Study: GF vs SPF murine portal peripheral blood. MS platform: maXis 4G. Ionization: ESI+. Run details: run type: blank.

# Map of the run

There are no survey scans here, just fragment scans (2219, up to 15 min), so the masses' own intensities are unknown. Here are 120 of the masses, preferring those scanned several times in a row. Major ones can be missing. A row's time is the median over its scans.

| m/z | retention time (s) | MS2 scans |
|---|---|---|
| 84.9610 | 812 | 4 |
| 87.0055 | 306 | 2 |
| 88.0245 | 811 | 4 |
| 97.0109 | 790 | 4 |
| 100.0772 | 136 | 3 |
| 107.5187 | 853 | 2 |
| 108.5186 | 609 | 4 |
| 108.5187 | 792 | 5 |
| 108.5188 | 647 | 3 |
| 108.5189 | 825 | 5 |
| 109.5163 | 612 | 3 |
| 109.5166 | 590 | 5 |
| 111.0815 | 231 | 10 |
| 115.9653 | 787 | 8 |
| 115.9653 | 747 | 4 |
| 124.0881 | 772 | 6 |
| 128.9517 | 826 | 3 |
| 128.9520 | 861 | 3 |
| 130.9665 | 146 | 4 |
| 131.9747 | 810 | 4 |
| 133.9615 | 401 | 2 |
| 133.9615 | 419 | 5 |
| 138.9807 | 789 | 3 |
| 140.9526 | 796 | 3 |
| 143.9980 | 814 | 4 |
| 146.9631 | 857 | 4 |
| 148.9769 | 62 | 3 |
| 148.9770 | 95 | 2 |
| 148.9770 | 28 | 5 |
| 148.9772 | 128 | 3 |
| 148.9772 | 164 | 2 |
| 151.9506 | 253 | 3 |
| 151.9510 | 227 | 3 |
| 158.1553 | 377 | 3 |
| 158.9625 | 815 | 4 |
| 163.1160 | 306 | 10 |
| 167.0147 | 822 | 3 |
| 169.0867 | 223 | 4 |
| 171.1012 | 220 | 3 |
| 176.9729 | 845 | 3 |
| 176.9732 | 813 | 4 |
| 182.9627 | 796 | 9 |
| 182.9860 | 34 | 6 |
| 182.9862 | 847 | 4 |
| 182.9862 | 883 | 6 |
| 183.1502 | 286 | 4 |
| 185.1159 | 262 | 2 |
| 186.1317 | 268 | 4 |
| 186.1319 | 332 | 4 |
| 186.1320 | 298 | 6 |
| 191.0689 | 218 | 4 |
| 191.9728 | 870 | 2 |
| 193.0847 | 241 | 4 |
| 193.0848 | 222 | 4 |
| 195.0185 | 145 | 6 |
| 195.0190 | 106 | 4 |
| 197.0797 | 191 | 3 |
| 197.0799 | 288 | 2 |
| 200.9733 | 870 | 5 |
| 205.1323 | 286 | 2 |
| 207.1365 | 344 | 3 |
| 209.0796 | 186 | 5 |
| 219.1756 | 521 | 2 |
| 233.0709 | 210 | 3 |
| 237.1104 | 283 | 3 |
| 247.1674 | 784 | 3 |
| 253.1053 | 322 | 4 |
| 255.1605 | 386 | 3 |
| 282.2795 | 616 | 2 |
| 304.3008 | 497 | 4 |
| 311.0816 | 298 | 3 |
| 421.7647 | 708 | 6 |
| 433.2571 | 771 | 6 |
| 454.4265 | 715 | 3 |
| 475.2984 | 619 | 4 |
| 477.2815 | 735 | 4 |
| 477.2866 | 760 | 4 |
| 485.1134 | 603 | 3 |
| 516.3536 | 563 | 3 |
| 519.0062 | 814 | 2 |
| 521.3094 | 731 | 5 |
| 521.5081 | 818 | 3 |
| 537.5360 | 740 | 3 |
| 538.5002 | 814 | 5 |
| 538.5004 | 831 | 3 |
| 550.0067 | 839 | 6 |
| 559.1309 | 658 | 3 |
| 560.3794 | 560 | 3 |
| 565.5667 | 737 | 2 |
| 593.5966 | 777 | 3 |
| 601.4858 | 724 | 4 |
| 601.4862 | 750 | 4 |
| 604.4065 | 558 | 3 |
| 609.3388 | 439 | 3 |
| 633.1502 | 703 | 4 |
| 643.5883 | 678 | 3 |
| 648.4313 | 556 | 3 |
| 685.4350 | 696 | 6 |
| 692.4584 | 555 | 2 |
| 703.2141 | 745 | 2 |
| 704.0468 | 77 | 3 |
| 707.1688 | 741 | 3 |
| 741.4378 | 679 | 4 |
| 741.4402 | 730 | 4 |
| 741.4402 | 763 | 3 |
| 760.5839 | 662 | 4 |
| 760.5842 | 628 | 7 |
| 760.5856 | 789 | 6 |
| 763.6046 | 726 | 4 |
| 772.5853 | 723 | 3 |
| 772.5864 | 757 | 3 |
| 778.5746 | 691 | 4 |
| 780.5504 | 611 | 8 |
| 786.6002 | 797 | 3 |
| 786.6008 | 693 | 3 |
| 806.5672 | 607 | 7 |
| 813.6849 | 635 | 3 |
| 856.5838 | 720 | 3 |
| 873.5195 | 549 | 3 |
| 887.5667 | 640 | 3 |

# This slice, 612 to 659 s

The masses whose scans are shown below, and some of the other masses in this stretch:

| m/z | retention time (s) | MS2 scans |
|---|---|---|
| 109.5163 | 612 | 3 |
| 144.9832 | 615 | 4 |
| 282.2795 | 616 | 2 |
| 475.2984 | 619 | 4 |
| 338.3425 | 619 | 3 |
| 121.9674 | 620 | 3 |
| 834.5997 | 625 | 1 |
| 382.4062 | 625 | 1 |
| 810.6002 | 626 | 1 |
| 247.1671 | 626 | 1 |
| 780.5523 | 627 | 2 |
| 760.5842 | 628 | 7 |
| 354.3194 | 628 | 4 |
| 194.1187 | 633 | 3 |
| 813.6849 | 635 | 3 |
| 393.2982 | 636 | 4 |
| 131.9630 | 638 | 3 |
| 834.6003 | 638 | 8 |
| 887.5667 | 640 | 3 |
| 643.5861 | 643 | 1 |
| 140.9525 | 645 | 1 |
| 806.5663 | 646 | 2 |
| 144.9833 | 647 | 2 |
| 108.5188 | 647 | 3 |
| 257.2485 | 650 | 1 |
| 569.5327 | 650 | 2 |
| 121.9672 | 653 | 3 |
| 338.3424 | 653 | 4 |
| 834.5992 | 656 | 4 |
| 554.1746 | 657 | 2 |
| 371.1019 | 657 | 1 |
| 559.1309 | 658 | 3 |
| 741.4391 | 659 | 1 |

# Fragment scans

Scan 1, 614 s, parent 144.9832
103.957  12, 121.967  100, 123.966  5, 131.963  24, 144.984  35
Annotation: Ion formula probably C5H2N2NaS+. The call may need more than this one scan. Some main peaks are unassigned, so the spectrum may be mixed.

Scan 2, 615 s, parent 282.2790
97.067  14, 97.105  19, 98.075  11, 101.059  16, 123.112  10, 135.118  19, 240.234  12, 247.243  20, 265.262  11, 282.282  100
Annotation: Tentatively the lipid FA 18:1 amide (C18H35NO, [M+H]+).

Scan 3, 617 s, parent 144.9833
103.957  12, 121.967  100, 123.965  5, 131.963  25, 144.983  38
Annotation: Ion formula probably C5H2N2NaS+. The call may need more than this one scan. Some main peaks are unassigned, so the spectrum may be mixed.

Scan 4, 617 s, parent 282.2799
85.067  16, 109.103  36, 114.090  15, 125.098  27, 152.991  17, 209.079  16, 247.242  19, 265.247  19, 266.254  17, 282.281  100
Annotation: Ion formula probably C18H36NO+.

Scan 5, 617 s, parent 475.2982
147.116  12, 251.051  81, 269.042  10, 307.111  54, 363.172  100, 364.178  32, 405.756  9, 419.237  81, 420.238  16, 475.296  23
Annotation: Ion formula probably C28H44O4P+. This scan alone may not settle the call.

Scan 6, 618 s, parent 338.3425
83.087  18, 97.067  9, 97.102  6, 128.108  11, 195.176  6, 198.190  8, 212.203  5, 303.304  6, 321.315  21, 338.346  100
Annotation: Composition C22H44NO+; not identified further.

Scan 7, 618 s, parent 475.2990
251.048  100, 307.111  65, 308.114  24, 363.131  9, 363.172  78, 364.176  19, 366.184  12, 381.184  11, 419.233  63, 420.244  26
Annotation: Ion C28H44O4P+, likely [M+H]+ of C28H43O4P; structure open. Confidence 0.84.
Peak assignments: 420.244 C24H37O4P+•; 363.172 C20H28O4P+; 307.111 C16H20O4P+; 251.048 C12H12O4P+

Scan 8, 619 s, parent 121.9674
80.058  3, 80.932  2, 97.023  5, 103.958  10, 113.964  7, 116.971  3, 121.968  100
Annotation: Reads as inorganic or metal-containing ion. Confidence 0.65.

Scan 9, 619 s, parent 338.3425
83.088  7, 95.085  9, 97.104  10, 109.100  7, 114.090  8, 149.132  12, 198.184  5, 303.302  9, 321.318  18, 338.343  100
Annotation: Composition C22H44NO+; not identified further.

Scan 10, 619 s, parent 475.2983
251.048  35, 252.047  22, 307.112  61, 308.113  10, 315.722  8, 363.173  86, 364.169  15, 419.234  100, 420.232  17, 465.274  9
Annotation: Ion C28H44O4P+, likely [M+H]+ of C28H43O4P; structure open. Confidence 0.80.
Candidates for C28H43O4P [M+H]+, with the chance of each: bis(2,4-ditert-butylphenyl) hydrogen phosphate, CC(C)(C)c1ccc(OP(=O)(O)Oc2ccc(C(C)(C)C)cc2C(C)(C)C)c(C(C)(C)C)c1, p=0.06; CC(C)(C)CC(C)(C)c1ccc(OP(=O)(O)Oc2ccc(C(C)(C)CC(C)(C)C)cc2)cc1, p=0.05; not listed, p=0.89
Peak assignments: 363.173 C20H28O4P+; 307.112 C16H20O4P+; 251.048 C12H12O4P+

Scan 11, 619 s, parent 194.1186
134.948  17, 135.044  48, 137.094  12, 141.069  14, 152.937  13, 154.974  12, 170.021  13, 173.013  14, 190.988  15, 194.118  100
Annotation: Ion formula probably C11H16NO2+. This scan alone may not settle the call.

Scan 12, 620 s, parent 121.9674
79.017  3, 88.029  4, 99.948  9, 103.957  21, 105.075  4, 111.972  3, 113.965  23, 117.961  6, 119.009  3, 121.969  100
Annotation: Reads as inorganic or metal-containing ion. Confidence 0.80.

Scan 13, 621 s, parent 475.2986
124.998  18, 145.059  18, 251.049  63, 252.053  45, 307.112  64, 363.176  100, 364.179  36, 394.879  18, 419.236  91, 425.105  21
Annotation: Ion formula probably C28H44O4P+.

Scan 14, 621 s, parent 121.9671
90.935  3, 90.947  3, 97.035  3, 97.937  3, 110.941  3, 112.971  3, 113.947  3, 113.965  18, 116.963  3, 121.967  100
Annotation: Reads as inorganic or metal-containing ion. Confidence 0.65.

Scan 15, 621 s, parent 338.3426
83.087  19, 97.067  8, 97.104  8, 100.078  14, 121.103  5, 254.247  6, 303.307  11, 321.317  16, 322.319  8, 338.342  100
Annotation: Ion C22H44NO+, likely [M+H]+ of C22H43NO; structure open.

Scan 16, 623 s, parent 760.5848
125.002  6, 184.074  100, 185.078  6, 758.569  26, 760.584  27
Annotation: Ion C42H83NO8P+, likely [M+H]+ of C42H82NO8P; structure open. This scan alone may not settle the call. Confidence 0.87.
Peak assignments: 760.584 C42H83NO8P+ (precursor); 184.074 C5H15NO4P+

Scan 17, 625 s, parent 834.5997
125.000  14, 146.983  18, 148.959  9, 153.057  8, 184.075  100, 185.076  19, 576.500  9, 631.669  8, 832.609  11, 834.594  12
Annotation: Likely the lipid PC 40:6 (C48H84NO8P, [M+H]+). Confidence 0.79.
Peak assignments: 576.500 C36H66NO4+; 184.075 C5H15NO4P+; 125.000 C2H6O4P+

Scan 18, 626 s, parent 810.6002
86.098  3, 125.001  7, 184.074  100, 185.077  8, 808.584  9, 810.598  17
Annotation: PC 38:4, C46H84NO8P, [M+H]+; phosphatidylcholine by its class-specific fragments.
Peak assignments: 810.598 C46H85NO8P+ (precursor); 184.074 C5H15NO4P+; 125.001 C2H6O4P+

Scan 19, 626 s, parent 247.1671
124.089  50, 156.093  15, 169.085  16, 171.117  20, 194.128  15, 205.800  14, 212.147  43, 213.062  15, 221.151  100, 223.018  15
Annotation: The ion at 124.089 would be the monomer if this is a proton-bound dimer. Formula: undetermined. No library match.

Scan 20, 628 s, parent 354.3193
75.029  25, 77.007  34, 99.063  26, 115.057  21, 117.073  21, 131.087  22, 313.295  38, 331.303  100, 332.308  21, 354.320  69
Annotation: Formula: undetermined. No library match.

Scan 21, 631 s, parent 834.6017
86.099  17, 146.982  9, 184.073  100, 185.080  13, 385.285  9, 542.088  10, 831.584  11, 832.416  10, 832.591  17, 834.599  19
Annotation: Ion formula probably C48H85NO8P+.

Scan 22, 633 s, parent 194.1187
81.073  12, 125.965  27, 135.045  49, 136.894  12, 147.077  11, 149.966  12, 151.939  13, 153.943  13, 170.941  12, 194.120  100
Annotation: Precursor loses C3H9N to 135.045. Formula: undetermined. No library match.

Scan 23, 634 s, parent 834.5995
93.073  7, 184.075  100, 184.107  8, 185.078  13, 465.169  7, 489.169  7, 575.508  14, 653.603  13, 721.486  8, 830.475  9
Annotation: Likely the lipid PC 40:6 (C48H84NO8P, [M+H]+). Confidence 0.75.
Peak assignments: 721.486 C41H70O8P+; 575.508 C37H67O4+; 184.075 C5H15NO4P+

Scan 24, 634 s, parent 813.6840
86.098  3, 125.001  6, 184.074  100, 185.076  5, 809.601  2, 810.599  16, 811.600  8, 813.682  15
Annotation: Lipid: SM 42:2;O2 (C47H93N2O6P, [M+H]+).
Peak assignments: 813.682 C47H94N2O6P+ (precursor); 184.074 C5H15NO4P+; 125.001 C2H6O4P+

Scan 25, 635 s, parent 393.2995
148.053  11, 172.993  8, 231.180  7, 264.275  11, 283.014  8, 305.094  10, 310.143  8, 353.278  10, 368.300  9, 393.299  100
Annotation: Ion formula probably C22H42NaO4+. This ion alone may not settle the call.

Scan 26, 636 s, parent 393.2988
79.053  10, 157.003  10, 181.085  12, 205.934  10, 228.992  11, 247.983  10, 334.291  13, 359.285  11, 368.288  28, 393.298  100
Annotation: Ion formula probably C22H42NaO4+. This ion alone may not settle the call.

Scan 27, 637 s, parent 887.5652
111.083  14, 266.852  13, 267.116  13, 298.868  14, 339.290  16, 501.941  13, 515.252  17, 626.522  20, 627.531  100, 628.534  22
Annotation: Likely the lipid PI 38:4 (C47H83O13P, [M+H]+).

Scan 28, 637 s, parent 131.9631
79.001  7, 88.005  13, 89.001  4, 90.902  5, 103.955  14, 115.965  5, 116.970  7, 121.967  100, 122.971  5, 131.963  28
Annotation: Reads as inorganic or metal-containing ion. Confidence 0.80.

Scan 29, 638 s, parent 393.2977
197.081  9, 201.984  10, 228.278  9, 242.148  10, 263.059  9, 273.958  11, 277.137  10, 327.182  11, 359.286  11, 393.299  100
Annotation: Composition C22H42NaO4+; not identified further. This ion alone may not settle the call.

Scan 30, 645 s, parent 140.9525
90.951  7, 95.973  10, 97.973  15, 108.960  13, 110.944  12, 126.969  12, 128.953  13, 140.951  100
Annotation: Reads as inorganic or metal-containing ion. Confidence 0.65.

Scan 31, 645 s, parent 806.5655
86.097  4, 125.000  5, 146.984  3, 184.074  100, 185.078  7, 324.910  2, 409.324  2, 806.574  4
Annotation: Ion C46H81NO8P+, likely [M+H]+ of C46H80NO8P; structure open. This scan alone may not settle the call. Confidence 0.87.
Peak assignments: 806.574 C46H81NO8P+ (precursor); 184.074 C5H15NO4P+; 125.000 C2H6O4P+

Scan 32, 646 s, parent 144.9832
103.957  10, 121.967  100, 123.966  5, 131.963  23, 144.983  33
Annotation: Ion formula probably C5H2N2NaS+. The call may need more than this one scan. Some main peaks are unassigned, so the spectrum may be mixed.

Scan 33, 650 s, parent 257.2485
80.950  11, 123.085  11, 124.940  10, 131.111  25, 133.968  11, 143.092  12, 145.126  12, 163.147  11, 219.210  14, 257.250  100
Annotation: Composition C16H33O2+; not identified further. This scan alone may not settle the call.

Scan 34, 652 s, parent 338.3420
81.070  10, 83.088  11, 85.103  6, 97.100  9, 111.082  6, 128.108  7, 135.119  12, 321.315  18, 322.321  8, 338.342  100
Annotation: Ion C22H44NO+, likely [M+H]+ of C22H43NO; structure open.

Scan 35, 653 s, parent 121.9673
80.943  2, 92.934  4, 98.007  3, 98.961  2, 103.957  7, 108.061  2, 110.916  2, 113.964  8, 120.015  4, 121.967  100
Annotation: Reads as inorganic or metal-containing ion. This scan alone may not settle the call. Confidence 0.78.

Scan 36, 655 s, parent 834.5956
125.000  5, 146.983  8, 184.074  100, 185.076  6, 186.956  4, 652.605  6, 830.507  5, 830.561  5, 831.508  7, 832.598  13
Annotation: Ion C48H85NO8P+, likely [M+H]+ of C48H84NO8P; structure open. This scan alone may not settle the call. Confidence 0.88.
Peak assignments: 652.605 C44H78NO2+; 184.074 C5H15NO4P+; 125.000 C2H6O4P+

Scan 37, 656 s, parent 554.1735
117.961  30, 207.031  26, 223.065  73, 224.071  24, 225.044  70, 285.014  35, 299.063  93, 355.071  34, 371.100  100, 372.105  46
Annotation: Formula: undetermined. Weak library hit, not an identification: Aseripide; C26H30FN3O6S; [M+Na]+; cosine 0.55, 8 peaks.

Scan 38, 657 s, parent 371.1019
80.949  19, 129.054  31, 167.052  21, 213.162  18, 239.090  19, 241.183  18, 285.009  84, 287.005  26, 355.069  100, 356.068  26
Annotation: Reads as siloxane background ion. This scan alone may not settle the call. Confidence 0.93.

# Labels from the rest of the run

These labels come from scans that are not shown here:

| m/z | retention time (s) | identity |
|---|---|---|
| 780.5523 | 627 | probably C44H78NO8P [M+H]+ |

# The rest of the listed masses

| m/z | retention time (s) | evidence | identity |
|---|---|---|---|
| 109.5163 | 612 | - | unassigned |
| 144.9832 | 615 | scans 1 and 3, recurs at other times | tentatively C5H2N2NaS+ (the spectrum may be mixed) (perhaps background, or a peak's tail) |
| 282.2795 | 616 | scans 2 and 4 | tentatively FA 18:1 amide, C18H35NO [M+H]+, usually a lab contaminant |
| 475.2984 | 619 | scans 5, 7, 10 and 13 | probably C28H43O4P [M+H]+ |
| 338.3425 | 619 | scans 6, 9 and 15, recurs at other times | probably C22H43NO [M+H]+ (perhaps background, or a peak's tail) |
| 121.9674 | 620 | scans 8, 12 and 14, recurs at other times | probably an inorganic or metal-containing ion (perhaps background, or a peak's tail) |
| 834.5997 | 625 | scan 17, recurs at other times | likely PC 40:6, C48H84NO8P [M+H]+ (perhaps background, or a peak's tail) |
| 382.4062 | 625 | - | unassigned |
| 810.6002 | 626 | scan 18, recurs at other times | PC 38:4, C46H84NO8P [M+H]+ (perhaps background, or a peak's tail) |
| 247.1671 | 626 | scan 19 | unassigned |
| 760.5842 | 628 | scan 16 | probably C42H82NO8P [M+H]+ |
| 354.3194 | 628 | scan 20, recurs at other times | unassigned (perhaps background, or a peak's tail) |
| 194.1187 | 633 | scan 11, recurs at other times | tentatively C11H16NO2+ (perhaps background, or a peak's tail) |
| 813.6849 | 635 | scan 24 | SM 42:2;O2, C47H93N2O6P [M+H]+ |
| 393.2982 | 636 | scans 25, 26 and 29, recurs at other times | tentatively C22H42NaO4+ (perhaps background, or a peak's tail) |
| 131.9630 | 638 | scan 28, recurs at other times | probably an inorganic or metal-containing ion (perhaps background, or a peak's tail) |
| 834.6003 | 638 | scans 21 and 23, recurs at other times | likely PC 40:6, C48H84NO8P [M+H]+ (perhaps background, or a peak's tail) |
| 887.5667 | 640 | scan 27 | likely PI 38:4, C47H83O13P [M+H]+ |
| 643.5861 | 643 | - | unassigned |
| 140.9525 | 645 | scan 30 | probably an inorganic or metal-containing ion |
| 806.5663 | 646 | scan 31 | probably C46H80NO8P [M+H]+ |
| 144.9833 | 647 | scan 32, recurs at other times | tentatively C5H2N2NaS+ (the spectrum may be mixed) (perhaps background, or a peak's tail) |
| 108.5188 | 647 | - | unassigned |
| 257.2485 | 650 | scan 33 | probably C16H33O2+ |
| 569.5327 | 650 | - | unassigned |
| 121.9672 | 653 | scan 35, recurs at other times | probably an inorganic or metal-containing ion (perhaps background, or a peak's tail) |
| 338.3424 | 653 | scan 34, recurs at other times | probably C22H43NO [M+H]+ (perhaps background, or a peak's tail) |
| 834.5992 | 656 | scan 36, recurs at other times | probably C48H84NO8P [M+H]+ (perhaps background, or a peak's tail) |
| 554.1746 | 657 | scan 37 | unassigned |
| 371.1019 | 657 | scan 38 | probably a siloxane background ion |
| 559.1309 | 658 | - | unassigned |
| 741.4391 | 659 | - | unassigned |